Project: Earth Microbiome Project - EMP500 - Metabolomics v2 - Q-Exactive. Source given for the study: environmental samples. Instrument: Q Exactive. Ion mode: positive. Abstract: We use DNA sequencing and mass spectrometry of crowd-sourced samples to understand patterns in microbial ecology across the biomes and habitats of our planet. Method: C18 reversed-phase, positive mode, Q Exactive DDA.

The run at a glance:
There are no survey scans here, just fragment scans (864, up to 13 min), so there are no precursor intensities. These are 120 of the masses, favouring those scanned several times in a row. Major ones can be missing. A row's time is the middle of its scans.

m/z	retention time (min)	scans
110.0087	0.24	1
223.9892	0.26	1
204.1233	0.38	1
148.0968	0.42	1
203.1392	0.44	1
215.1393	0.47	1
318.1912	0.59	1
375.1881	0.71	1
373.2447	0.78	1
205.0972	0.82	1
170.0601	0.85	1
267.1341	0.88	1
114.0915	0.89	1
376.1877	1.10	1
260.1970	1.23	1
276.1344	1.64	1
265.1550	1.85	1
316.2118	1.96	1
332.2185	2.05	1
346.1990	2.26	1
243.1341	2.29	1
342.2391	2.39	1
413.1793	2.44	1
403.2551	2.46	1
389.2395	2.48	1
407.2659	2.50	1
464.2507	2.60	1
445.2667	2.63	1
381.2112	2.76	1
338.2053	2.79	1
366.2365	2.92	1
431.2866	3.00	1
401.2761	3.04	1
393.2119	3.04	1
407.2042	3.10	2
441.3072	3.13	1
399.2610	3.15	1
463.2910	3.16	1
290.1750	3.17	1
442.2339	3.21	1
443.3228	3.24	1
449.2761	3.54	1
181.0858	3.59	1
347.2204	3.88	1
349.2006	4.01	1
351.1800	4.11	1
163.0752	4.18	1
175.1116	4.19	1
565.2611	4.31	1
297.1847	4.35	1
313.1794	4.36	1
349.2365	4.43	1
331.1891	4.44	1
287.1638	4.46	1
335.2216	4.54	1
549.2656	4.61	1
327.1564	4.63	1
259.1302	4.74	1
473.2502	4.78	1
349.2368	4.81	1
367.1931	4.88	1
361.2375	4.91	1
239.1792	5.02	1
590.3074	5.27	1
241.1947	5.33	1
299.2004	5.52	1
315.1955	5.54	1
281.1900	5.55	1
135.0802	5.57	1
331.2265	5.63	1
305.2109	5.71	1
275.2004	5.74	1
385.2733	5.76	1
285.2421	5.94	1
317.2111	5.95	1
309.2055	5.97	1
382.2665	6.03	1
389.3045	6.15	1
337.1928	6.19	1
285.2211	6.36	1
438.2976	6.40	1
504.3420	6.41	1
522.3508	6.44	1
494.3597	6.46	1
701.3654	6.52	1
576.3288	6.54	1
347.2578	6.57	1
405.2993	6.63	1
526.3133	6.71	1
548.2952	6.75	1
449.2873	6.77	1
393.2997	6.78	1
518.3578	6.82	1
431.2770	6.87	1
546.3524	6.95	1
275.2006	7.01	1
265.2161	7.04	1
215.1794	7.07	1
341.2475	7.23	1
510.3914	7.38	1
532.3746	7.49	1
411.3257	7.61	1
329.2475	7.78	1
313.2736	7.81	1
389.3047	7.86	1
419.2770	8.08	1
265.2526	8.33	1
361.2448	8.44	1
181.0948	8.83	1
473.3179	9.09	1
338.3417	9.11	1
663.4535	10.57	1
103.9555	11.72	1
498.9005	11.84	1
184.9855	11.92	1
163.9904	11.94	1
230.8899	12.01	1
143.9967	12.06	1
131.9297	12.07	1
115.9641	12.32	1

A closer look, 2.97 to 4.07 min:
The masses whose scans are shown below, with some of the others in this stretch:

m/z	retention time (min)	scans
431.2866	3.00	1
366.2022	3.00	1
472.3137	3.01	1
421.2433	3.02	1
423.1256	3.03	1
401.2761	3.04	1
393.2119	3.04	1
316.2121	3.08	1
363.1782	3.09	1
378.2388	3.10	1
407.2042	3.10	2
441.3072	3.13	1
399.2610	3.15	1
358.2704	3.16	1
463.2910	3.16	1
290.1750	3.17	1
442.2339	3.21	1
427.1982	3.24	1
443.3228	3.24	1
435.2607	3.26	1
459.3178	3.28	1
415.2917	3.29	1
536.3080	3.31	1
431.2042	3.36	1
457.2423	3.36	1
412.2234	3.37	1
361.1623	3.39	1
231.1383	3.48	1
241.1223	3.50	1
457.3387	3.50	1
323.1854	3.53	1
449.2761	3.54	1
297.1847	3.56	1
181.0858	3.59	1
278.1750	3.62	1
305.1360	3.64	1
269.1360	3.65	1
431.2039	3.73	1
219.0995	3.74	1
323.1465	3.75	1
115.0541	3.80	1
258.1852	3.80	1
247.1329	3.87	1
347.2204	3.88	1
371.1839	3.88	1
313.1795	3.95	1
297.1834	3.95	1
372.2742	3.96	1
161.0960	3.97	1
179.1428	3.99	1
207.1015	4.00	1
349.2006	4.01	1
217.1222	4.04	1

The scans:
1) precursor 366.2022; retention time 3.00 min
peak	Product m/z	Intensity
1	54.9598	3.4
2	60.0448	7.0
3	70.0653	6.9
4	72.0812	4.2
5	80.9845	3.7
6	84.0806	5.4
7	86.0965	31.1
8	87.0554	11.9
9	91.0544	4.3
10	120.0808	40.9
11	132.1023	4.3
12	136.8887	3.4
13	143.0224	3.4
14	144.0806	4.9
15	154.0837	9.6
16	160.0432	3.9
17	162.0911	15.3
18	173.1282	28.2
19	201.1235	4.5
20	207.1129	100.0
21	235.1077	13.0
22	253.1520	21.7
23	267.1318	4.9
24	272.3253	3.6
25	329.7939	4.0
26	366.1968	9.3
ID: Likely formula C18H27N3O5 ([M+H]+, ion C18H28N3O5+). Class: Polypeptides.
Structure candidates for C18H27N3O5 [M+H]+, most likely first: 20% Ser-Phe-Leu, CC(C)CC(NC(=O)C(Cc1ccccc1)NC(=O)C(N)CO)C(=O)O; 14% Ser-Phe-Ile, CCC(C)C(NC(=O)C(Cc1ccccc1)NC(=O)C(N)CO)C(=O)O; 66% something else
Peaks: 60.0448 C2H6NO+; 70.0653 C4H8N+; 72.0812 C4H10N+; 84.0806 C5H10N+; 86.0965 C5H12N+; 87.0554 C3H7N2O+; 91.0544 C7H7+; 120.0808 C8H10N+; 132.1023 C6H14NO2+; 144.0806 C10H10N+; 162.0911 C10H12NO+; 173.1282 C8H17N2O2+; 201.1235 C9H17N2O3+; 207.1129 C11H15N2O2+; 235.1077 C12H15N2O3+

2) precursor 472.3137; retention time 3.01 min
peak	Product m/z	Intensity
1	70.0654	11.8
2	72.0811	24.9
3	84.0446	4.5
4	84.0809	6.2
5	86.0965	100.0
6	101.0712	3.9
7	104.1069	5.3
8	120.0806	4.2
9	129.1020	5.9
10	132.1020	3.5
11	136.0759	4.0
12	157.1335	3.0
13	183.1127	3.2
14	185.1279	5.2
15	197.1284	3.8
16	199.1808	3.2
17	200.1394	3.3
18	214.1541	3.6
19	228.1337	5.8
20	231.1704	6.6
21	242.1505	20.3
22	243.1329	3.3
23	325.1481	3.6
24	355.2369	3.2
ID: Likely formula C22H41N5O6 ([M+H]+, ion C22H42N5O6+).
Peaks: 70.0654 C4H8N+; 72.0811 C4H10N+; 84.0446 C4H6NO+; 84.0809 C5H10N+; 86.0965 C5H12N+; 104.1069 C5H14NO+; 120.0806 C8H10N+; 129.1020 C6H13N2O+; 136.0759 C8H10NO+; 185.1279 C9H17N2O2+; 228.1337 C10H18N3O3+; 231.1704 C11H23N2O3+; 242.1505 C11H20N3O3+

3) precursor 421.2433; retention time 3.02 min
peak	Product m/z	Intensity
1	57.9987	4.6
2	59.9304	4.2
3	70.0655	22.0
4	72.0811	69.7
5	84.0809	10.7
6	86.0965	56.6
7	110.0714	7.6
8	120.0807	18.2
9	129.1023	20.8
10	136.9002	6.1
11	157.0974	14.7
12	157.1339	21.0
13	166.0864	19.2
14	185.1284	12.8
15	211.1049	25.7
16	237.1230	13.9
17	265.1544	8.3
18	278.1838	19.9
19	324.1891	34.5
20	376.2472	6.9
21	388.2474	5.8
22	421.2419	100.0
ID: Likely formula C19H34N4O5 ([M+Na]+, ion C19H34N4NaO5+).
Structure candidates for C19H34N4O5 [M+Na]+, most likely first: 7% Ile-Gly-Leu-Pro, CCC(C)C(N)C(=O)NCC(=O)NC(CC(C)C)C(=O)N1CCCC1C(=O)O; 6% CCC(C)C(N)C(=O)NCC(=O)NC(C(=O)N1CCCC1C(=O)O)C(C)CC (in silico); 3% CCC(C)C(NC(=O)CNC(=O)C(N)CC(C)C)C(=O)N1CCCC1C(=O)O (in silico); 84% something else
Peaks: 70.0655 C4H8N+; 72.0811 C4H10N+; 84.0809 C5H10N+; 86.0965 C5H12N+; 110.0714 C5H8N3+; 120.0807 C8H10N+; 129.1023 C6H13N2O+; 157.0974 C7H13N2O2+; 157.1339 C8H17N2O+; 166.0864 C9H12NO2+; 185.1284 C9H17N2O2+; 211.1049 C8H16N2NaO3+; 237.1230 C12H17N2O3+; 265.1544 C14H21N2O3+; 278.1838 C13H25N3NaO2+; 324.1891 C14H27N3NaO4+ loss of C5H7NO; 421.2419 precursor

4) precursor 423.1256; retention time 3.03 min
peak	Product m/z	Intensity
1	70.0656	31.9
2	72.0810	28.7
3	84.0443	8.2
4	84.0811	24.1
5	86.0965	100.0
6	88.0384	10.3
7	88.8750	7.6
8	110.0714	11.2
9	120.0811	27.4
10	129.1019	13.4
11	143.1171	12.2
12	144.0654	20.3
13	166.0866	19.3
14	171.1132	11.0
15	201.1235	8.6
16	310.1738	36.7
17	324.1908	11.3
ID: Fragments with one fitting formula: 171.1132 C8H15N2O2+, 166.0866 C9H12NO2+, 144.0654 C6H10NO3+, 129.1019 C6H13N2O+, 120.0811 C8H10N+, 110.0714 C5H8N3+, 86.0965 C5H12N+, 84.0811 C5H10N+, 84.0443 C4H6NO+, 72.0810 C4H10N+, 70.0656 C4H8N+. Commonly read as 120.0811 (phenylalanine immonium), 86.0965 (leucine or isoleucine immonium), 84.0811 (lysine or pipecolate immonium), though other structures fit. Formula: undetermined. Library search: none.

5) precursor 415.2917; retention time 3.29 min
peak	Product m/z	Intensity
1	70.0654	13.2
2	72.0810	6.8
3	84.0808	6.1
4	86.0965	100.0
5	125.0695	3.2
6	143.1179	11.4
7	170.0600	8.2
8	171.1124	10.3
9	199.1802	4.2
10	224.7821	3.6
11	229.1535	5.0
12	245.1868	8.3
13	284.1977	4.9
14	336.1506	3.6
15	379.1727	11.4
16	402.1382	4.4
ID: [M+H]+ of C20H38N4O5; a weak lead is CC(C)CC(NC(=O)C(CC(C)C)NC(=O)C(NC(=O)C(C)N)C(C)C)C(=O)O or something close to it. Class: Polypeptides.
Peaks: 70.0654 C4H8N+; 72.0810 C4H10N+; 84.0808 C5H10N+; 86.0965 C5H12N+; 143.1179 C7H15N2O+; 170.0600 C11H8NO+; 171.1124 C8H15N2O2+; 199.1802 C11H23N2O+; 245.1868 C12H25N2O3+; 284.1977 C14H26N3O3+

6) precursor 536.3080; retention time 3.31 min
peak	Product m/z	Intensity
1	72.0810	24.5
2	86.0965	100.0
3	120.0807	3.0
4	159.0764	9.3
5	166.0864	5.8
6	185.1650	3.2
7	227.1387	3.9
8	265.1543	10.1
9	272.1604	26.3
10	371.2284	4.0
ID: Likely formula C26H41N5O7 ([M+H]+, ion C26H42N5O7+). Class: Carboxylic acids and derivatives.
Peaks: 72.0810 C4H10N+; 86.0965 C5H12N+; 159.0764 C6H11N2O3+; 166.0864 C9H12NO2+; 265.1543 C14H21N2O3+; 272.1604 C12H22N3O4+

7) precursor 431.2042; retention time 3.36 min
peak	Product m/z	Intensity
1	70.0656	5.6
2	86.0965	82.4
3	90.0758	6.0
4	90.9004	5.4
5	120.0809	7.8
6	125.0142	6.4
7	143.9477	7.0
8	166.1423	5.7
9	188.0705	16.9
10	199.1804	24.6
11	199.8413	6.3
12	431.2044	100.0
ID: Fragments with one fitting formula: 120.0809 C8H10N+, 86.0965 C5H12N+, 70.0656 C4H8N+. Commonly read as 86.0965 (leucine or isoleucine immonium), though other structures fit. Formula: undetermined. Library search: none.

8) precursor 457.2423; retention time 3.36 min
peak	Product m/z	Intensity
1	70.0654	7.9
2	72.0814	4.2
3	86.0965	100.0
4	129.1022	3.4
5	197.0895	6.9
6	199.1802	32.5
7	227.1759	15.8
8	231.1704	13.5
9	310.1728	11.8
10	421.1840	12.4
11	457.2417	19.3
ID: Likely formula C22H34N4O5 ([M+Na]+, ion C22H34N4NaO5+). Class: Polypeptides. Another ion of the same compound would help confirm this.
Peaks: 70.0654 C4H8N+; 72.0814 C4H10N+; 86.0965 C5H12N+; 197.0895 C7H14N2NaO3+; 199.1802 C11H23N2O+; 227.1759 C12H23N2O2+; 231.1704 C11H23N2O3+; 310.1728 C13H25N3NaO4+; 457.2417 precursor

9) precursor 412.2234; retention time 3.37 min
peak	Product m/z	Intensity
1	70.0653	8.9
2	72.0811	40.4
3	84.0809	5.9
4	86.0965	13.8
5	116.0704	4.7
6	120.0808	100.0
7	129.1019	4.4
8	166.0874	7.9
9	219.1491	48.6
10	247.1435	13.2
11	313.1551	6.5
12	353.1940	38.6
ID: Likely formula C23H29N3O4 ([M+H]+, ion C23H30N3O4+).
Peaks: 70.0653 C4H8N+; 72.0811 C4H10N+; 84.0809 C5H10N+; 86.0965 C5H12N+; 116.0704 C5H10NO2+; 120.0808 C8H10N+; 129.1019 C6H13N2O+; 219.1491 C13H19N2O+; 247.1435 C14H19N2O2+; 313.1551 C18H21N2O3+ loss of C5H9NO

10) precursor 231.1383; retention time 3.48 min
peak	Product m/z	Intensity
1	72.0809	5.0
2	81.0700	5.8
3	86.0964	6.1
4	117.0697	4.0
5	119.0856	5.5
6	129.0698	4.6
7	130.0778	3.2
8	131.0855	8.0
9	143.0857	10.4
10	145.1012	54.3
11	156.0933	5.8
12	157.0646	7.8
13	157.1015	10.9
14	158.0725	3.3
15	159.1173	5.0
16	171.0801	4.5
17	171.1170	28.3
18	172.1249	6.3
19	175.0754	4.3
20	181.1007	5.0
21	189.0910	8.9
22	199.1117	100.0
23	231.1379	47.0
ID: The ion is C15H19O2+.
Peaks: 81.0700 C6H9+; 117.0697 C9H9+; 119.0856 C9H11+; 129.0698 C10H9+; 131.0855 C10H11+; 143.0857 C11H11+ loss of C4H8O2; 145.1012 C11H13+ loss of C4H6O2; 157.0646 C11H9O+ loss of C4H10O; 157.1015 C12H13+ loss of C3H6O2; 159.1173 C12H15+ loss of C3H4O2; 171.0801 C12H11O+ loss of C3H8O; 171.1170 C13H15+ loss of C2H4O2; 175.0754 C11H11O2+ loss of C4H8; 181.1007 C14H13+; 189.0910 C12H13O2+ loss of C3H6; 199.1117 C14H15O+ loss of CH4O; 231.1379 precursor

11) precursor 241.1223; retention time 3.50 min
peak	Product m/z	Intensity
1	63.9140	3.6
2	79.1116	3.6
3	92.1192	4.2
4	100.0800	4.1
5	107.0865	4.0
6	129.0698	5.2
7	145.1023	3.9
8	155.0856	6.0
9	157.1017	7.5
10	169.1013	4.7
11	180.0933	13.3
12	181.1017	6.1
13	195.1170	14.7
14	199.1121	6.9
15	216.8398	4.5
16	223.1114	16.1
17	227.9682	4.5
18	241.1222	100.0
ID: The ion is C16H17O2+.
Peaks: 129.0698 C10H9+; 155.0856 C12H11+ loss of C4H6O2; 157.1017 C12H13+ loss of C4H4O2; 169.1013 C13H13+ loss of C3H4O2; 180.0933 C14H12+•; 181.1017 C14H13+ loss of C2H4O2; 195.1170 C15H15+ loss of CH2O2; 199.1121 C14H15O+ loss of C2H2O; 223.1114 C16H15O+ loss of H2O; 241.1222 precursor

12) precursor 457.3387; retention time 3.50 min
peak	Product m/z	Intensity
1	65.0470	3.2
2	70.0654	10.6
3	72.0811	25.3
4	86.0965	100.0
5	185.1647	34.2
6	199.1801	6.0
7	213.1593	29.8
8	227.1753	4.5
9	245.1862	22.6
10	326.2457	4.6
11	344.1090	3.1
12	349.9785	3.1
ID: Likely formula C23H44N4O5 ([M+H]+, ion C23H45N4O5+).
Peaks: 70.0654 C4H8N+; 72.0811 C4H10N+; 86.0965 C5H12N+; 185.1647 C10H21N2O+; 199.1801 C11H23N2O+; 213.1593 C11H21N2O2+; 227.1753 C12H23N2O2+; 245.1862 C12H25N2O3+

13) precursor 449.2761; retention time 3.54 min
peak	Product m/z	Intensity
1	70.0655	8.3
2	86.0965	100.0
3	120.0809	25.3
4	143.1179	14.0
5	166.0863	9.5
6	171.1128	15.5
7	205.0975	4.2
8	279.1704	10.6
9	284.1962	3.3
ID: Likely formula C23H36N4O5 ([M+H]+, ion C23H37N4O5+). Class: Polypeptides.
Peaks: 70.0655 C4H8N+; 86.0965 C5H12N+; 120.0809 C8H10N+; 143.1179 C7H15N2O+; 166.0863 C9H12NO2+; 171.1128 C8H15N2O2+; 205.0975 C11H13N2O2+; 279.1704 C15H23N2O3+

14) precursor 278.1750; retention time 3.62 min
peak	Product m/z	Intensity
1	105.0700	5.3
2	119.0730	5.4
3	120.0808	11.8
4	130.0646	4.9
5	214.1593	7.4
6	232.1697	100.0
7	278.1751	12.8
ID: Likely formula C16H23NO3 ([M+H]+, ion C16H24NO3+). Class: Carboxylic acids and derivatives.
Structure candidates for C16H23NO3 [M+H]+, most likely first: 18% CCCCCC(=O)CNC(Cc1ccccc1)C(=O)O (in silico); 82% something else
Peaks: 105.0700 C8H9+; 120.0808 C8H10N+; 130.0646 C9H8N+; 214.1593 C15H20N+ loss of CH2O2 + H2O; 232.1697 C15H22NO+ loss of CH2O2; 278.1751 precursor

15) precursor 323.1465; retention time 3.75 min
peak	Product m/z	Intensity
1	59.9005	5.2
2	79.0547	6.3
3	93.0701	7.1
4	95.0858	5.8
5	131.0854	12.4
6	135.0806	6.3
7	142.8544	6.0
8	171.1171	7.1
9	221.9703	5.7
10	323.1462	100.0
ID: The ion is C15H24NaO6+. Another ion of the same compound would help confirm this.
Peaks: 79.0547 C6H7+; 93.0701 C7H9+; 95.0858 C7H11+; 131.0854 C10H11+; 135.0806 C9H11O+; 171.1171 C13H15+; 323.1462 precursor

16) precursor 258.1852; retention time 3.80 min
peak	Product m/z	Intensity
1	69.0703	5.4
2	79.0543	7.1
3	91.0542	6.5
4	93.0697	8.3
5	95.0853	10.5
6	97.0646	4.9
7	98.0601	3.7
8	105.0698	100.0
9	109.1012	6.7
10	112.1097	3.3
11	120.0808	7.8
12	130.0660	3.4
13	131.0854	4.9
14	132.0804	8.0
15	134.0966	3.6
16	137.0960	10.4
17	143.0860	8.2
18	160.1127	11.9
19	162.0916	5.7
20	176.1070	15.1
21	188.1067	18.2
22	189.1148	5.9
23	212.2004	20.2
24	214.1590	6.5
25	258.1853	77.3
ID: The ion is C17H24NO+.
Peaks: 69.0703 C5H9+; 79.0543 C6H7+; 91.0542 C7H7+; 93.0697 C7H9+; 95.0853 C7H11+; 97.0646 C6H9O+; 105.0698 C8H9+; 109.1012 C8H13+; 120.0808 C8H10N+; 131.0854 C10H11+; 132.0804 C9H10N+; 137.0960 C9H13O+; 143.0860 C11H11+; 160.1127 C11H14N+ loss of C6H10O; 162.0916 C10H12NO+ loss of C7H12; 176.1070 C11H14NO+ loss of C6H10; 188.1067 C12H14NO+ loss of C5H10; 214.1590 C15H20N+ loss of C2H4O; 258.1853 precursor

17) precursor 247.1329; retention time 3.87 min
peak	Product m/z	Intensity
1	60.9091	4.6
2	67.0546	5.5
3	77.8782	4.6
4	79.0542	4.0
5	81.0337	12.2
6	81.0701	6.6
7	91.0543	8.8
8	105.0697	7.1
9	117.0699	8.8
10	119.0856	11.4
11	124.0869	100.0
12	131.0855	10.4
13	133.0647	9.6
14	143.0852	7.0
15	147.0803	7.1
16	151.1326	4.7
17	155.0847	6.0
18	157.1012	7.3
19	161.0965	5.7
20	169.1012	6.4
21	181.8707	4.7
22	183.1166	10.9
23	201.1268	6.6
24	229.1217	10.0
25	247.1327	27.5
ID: The ion is C15H19O3+.

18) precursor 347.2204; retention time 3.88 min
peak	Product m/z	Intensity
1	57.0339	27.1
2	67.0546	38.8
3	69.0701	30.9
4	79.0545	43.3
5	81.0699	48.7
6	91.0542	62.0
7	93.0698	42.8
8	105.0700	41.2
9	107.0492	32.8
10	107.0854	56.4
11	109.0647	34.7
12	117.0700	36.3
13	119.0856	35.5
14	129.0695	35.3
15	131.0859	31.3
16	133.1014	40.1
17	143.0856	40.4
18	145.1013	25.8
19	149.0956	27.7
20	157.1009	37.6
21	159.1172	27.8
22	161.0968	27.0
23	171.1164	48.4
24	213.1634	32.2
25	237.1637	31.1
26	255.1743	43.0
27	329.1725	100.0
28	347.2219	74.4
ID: Best ion formula, uncertain: C21H31O4+.
Peaks: 57.0339 C3H5O+; 67.0546 C5H7+; 69.0701 C5H9+; 79.0545 C6H7+; 81.0699 C6H9+; 91.0542 C7H7+; 93.0698 C7H9+; 105.0700 C8H9+; 107.0492 C7H7O+; 107.0854 C8H11+; 109.0647 C7H9O+; 117.0700 C9H9+; 119.0856 C9H11+; 129.0695 C10H9+; 131.0859 C10H11+; 133.1014 C10H13+; 143.0856 C11H11+; 145.1013 C11H13+; 149.0956 C10H13O+; 157.1009 C12H13+; 159.1172 C12H15+; 161.0968 C11H13O+; 171.1164 C13H15+; 213.1634 C16H21+; 237.1637 C18H21+; 255.1743 C18H23O+ loss of C3H8O3; 347.2219 precursor

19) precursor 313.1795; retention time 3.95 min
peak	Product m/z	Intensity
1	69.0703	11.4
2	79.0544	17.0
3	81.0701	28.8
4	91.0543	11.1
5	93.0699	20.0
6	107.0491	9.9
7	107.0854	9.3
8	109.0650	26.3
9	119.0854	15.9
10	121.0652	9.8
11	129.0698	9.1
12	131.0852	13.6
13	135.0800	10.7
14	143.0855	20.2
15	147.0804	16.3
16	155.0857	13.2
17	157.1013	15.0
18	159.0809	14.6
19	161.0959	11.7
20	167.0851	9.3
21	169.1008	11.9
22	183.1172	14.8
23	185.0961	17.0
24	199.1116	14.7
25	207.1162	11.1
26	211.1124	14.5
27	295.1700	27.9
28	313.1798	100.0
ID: Level 4: C20H25O3+.
Peaks: 69.0703 C5H9+; 79.0544 C6H7+; 81.0701 C6H9+; 91.0543 C7H7+; 93.0699 C7H9+; 107.0491 C7H7O+; 107.0854 C8H11+; 109.0650 C7H9O+; 119.0854 C9H11+; 121.0652 C8H9O+; 129.0698 C10H9+; 131.0852 C10H11+; 135.0800 C9H11O+; 143.0855 C11H11+; 147.0804 C10H11O+; 155.0857 C12H11+; 157.1013 C12H13+; 159.0809 C11H11O+; 161.0959 C11H13O+; 167.0851 C13H11+; 169.1008 C13H13+; 183.1172 C14H15+; 185.0961 C13H13O+; 199.1116 C14H15O+; 207.1162 C16H15+; 211.1124 C15H15O+; 295.1700 C20H23O2+ loss of H2O; 313.1798 precursor

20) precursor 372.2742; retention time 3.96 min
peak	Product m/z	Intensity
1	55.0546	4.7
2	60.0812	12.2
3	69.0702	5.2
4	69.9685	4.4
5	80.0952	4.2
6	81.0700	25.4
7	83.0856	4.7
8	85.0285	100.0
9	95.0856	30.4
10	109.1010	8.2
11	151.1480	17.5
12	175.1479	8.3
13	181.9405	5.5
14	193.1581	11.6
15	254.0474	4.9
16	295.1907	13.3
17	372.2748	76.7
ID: [M+H]+ of CAR 13:1;O, C20H37NO5 (rule-based lipid annotation). The places of the oxygens and of any double bond are not determined.
Peaks: 55.0546 C4H7+; 60.0812 C3H10N+; 69.0702 C5H9+; 81.0700 C6H9+; 83.0856 C6H11+; 85.0285 C4H5O2+; 95.0856 C7H11+; 109.1010 C8H13+; 151.1480 C11H19+; 175.1479 C13H19+; 193.1581 C13H21O+; 295.1907 C17H27O4+; 372.2748 precursor

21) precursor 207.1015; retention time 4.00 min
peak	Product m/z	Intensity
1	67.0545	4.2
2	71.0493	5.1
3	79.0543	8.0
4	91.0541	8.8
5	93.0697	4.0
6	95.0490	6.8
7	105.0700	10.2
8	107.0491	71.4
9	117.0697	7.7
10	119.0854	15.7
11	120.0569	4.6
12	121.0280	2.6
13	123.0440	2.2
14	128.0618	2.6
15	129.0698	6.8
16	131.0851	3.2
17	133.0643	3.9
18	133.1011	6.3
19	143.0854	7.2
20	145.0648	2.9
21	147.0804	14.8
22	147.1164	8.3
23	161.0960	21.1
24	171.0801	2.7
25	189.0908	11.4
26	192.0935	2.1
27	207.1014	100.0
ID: The ion is C12H15O3+.
Peaks: 67.0545 C5H7+; 71.0493 C4H7O+; 79.0543 C6H7+; 91.0541 C7H7+; 93.0697 C7H9+; 95.0490 C6H7O+; 105.0700 C8H9+; 107.0491 C7H7O+; 117.0697 C9H9+ loss of C3H6O3; 119.0854 C9H11+ loss of C3H4O3; 129.0698 C10H9+ loss of C2H6O3; 131.0851 C10H11+ loss of C2H4O3; 133.0643 C9H9O+ loss of C3H6O2; 133.1011 C10H13+ loss of C2H2O3; 143.0854 C11H11+ loss of CH2O2 + H2O; 145.0648 C10H9O+ loss of C2H6O2; 147.0804 C10H11O+ loss of C2H4O2; 161.0960 C11H13O+ loss of CH2O2; 189.0908 C12H13O2+ loss of H2O; 207.1014 precursor

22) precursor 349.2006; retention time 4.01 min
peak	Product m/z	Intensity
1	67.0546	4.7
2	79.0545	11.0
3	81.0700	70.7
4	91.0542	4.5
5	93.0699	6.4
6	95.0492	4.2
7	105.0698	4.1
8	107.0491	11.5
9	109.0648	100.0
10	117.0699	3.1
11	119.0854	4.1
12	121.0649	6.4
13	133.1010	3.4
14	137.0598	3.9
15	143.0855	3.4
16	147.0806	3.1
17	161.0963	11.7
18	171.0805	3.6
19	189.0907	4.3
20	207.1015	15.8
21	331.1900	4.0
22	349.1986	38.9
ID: The ion is C20H29O5+.
Peaks: 67.0546 C5H7+; 79.0545 C6H7+; 81.0700 C6H9+; 91.0542 C7H7+; 93.0699 C7H9+; 95.0492 C6H7O+; 105.0698 C8H9+; 107.0491 C7H7O+; 109.0648 C7H9O+; 119.0854 C9H11+; 121.0649 C8H9O+; 161.0963 C11H13O+; 189.0907 C12H13O2+; 207.1015 C12H15O3+; 331.1900 C20H27O4+ loss of H2O; 349.1986 precursor

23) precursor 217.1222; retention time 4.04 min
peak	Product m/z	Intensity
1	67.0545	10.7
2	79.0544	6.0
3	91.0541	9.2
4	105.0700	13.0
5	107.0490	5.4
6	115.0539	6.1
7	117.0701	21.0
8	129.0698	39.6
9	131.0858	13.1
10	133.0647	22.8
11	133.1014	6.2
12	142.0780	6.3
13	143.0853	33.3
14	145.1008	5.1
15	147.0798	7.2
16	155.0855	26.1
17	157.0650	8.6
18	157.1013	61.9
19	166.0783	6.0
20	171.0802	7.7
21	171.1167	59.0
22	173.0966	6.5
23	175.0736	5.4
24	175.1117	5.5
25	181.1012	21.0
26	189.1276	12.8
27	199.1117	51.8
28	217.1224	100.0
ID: The ion is C14H17O2+.
Peaks: 67.0545 C5H7+; 79.0544 C6H7+; 91.0541 C7H7+; 105.0700 C8H9+; 107.0490 C7H7O+; 115.0539 C9H7+; 117.0701 C9H9+; 129.0698 C10H9+ loss of C4H8O2; 131.0858 C10H11+ loss of C4H6O2; 133.0647 C9H9O+ loss of C5H8O; 133.1014 C10H13+ loss of C4H4O2; 142.0780 C11H10+•; 143.0853 C11H11+ loss of C3H6O2; 145.1008 C11H13+ loss of C3H4O2; 147.0798 C10H11O+ loss of C4H6O; 155.0855 C12H11+ loss of C2H6O2; 157.0650 C11H9O+ loss of C3H8O; 157.1013 C12H13+ loss of C2H4O2; 171.0802 C12H11O+ loss of C2H6O; 171.1167 C13H15+ loss of CH2O2; 173.0966 C12H13O+ loss of C2H4O; 175.1117 C12H15O+ loss of C2H2O; 181.1012 C14H13+ loss of 2 H2O; 189.1276 C13H17O+ loss of CO; 199.1117 C14H15O+ loss of H2O; 217.1224 precursor

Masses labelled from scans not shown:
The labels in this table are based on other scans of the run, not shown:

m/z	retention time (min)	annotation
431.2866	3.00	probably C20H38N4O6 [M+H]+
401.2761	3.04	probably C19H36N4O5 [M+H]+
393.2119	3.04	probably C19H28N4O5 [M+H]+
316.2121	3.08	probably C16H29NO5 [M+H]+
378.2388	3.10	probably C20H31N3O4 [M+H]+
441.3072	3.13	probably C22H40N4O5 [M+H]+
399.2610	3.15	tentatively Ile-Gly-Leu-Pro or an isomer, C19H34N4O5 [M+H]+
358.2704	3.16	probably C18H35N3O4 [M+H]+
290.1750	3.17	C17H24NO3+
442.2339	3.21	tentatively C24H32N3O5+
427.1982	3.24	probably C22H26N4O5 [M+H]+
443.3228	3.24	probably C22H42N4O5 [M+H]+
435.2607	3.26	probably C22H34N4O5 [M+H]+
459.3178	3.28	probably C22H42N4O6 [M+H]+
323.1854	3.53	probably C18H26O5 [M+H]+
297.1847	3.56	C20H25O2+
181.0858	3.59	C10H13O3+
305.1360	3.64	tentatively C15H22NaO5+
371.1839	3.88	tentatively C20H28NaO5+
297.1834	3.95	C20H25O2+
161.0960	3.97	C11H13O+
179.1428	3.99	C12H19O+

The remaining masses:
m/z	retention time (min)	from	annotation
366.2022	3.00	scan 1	probably C18H27N3O5 [M+H]+
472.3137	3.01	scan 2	probably C22H41N5O6 [M+H]+
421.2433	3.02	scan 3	probably C19H34N4O5 [M+Na]+
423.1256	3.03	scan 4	unknown
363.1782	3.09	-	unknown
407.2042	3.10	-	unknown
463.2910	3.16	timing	probably [M+Na]+ of the molecule that gives 441.3072 (C22H40N4O5)
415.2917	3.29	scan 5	tentatively CC(C)CC(NC(=O)C(CC(C)C)NC(=O)C(NC(=O)C(C)N)C(C)C)C(=O)O or an isomer, C20H38N4O5 [M+H]+
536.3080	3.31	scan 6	probably C26H41N5O7 [M+H]+
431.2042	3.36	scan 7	unknown
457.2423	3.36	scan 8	probably C22H34N4O5 [M+Na]+
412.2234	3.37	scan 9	probably C23H29N3O4 [M+H]+
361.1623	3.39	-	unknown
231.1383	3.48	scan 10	C15H19O2+
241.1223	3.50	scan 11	C16H17O2+
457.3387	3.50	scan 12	probably C23H44N4O5 [M+H]+
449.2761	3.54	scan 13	probably C23H36N4O5 [M+H]+
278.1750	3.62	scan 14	probably C16H23NO3 [M+H]+
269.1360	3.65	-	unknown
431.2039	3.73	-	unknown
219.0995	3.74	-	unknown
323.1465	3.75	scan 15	probably C15H24NaO6+
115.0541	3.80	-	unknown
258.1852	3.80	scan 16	C17H24NO+
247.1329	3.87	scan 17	probably C15H19O3+
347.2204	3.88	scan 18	tentatively C21H31O4+
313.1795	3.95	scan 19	C20H25O3+
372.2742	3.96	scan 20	CAR 13:1;O, C20H37NO5 [M+H]+
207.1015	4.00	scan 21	C12H15O3+
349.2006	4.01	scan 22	C20H29O5+
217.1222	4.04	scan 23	C14H17O2+

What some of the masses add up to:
- At 3.13 min, 2 masses probably come from one molecule, C22H40N4O5: 441.3072 [M+H]+ and 463.2910 [M+Na]+.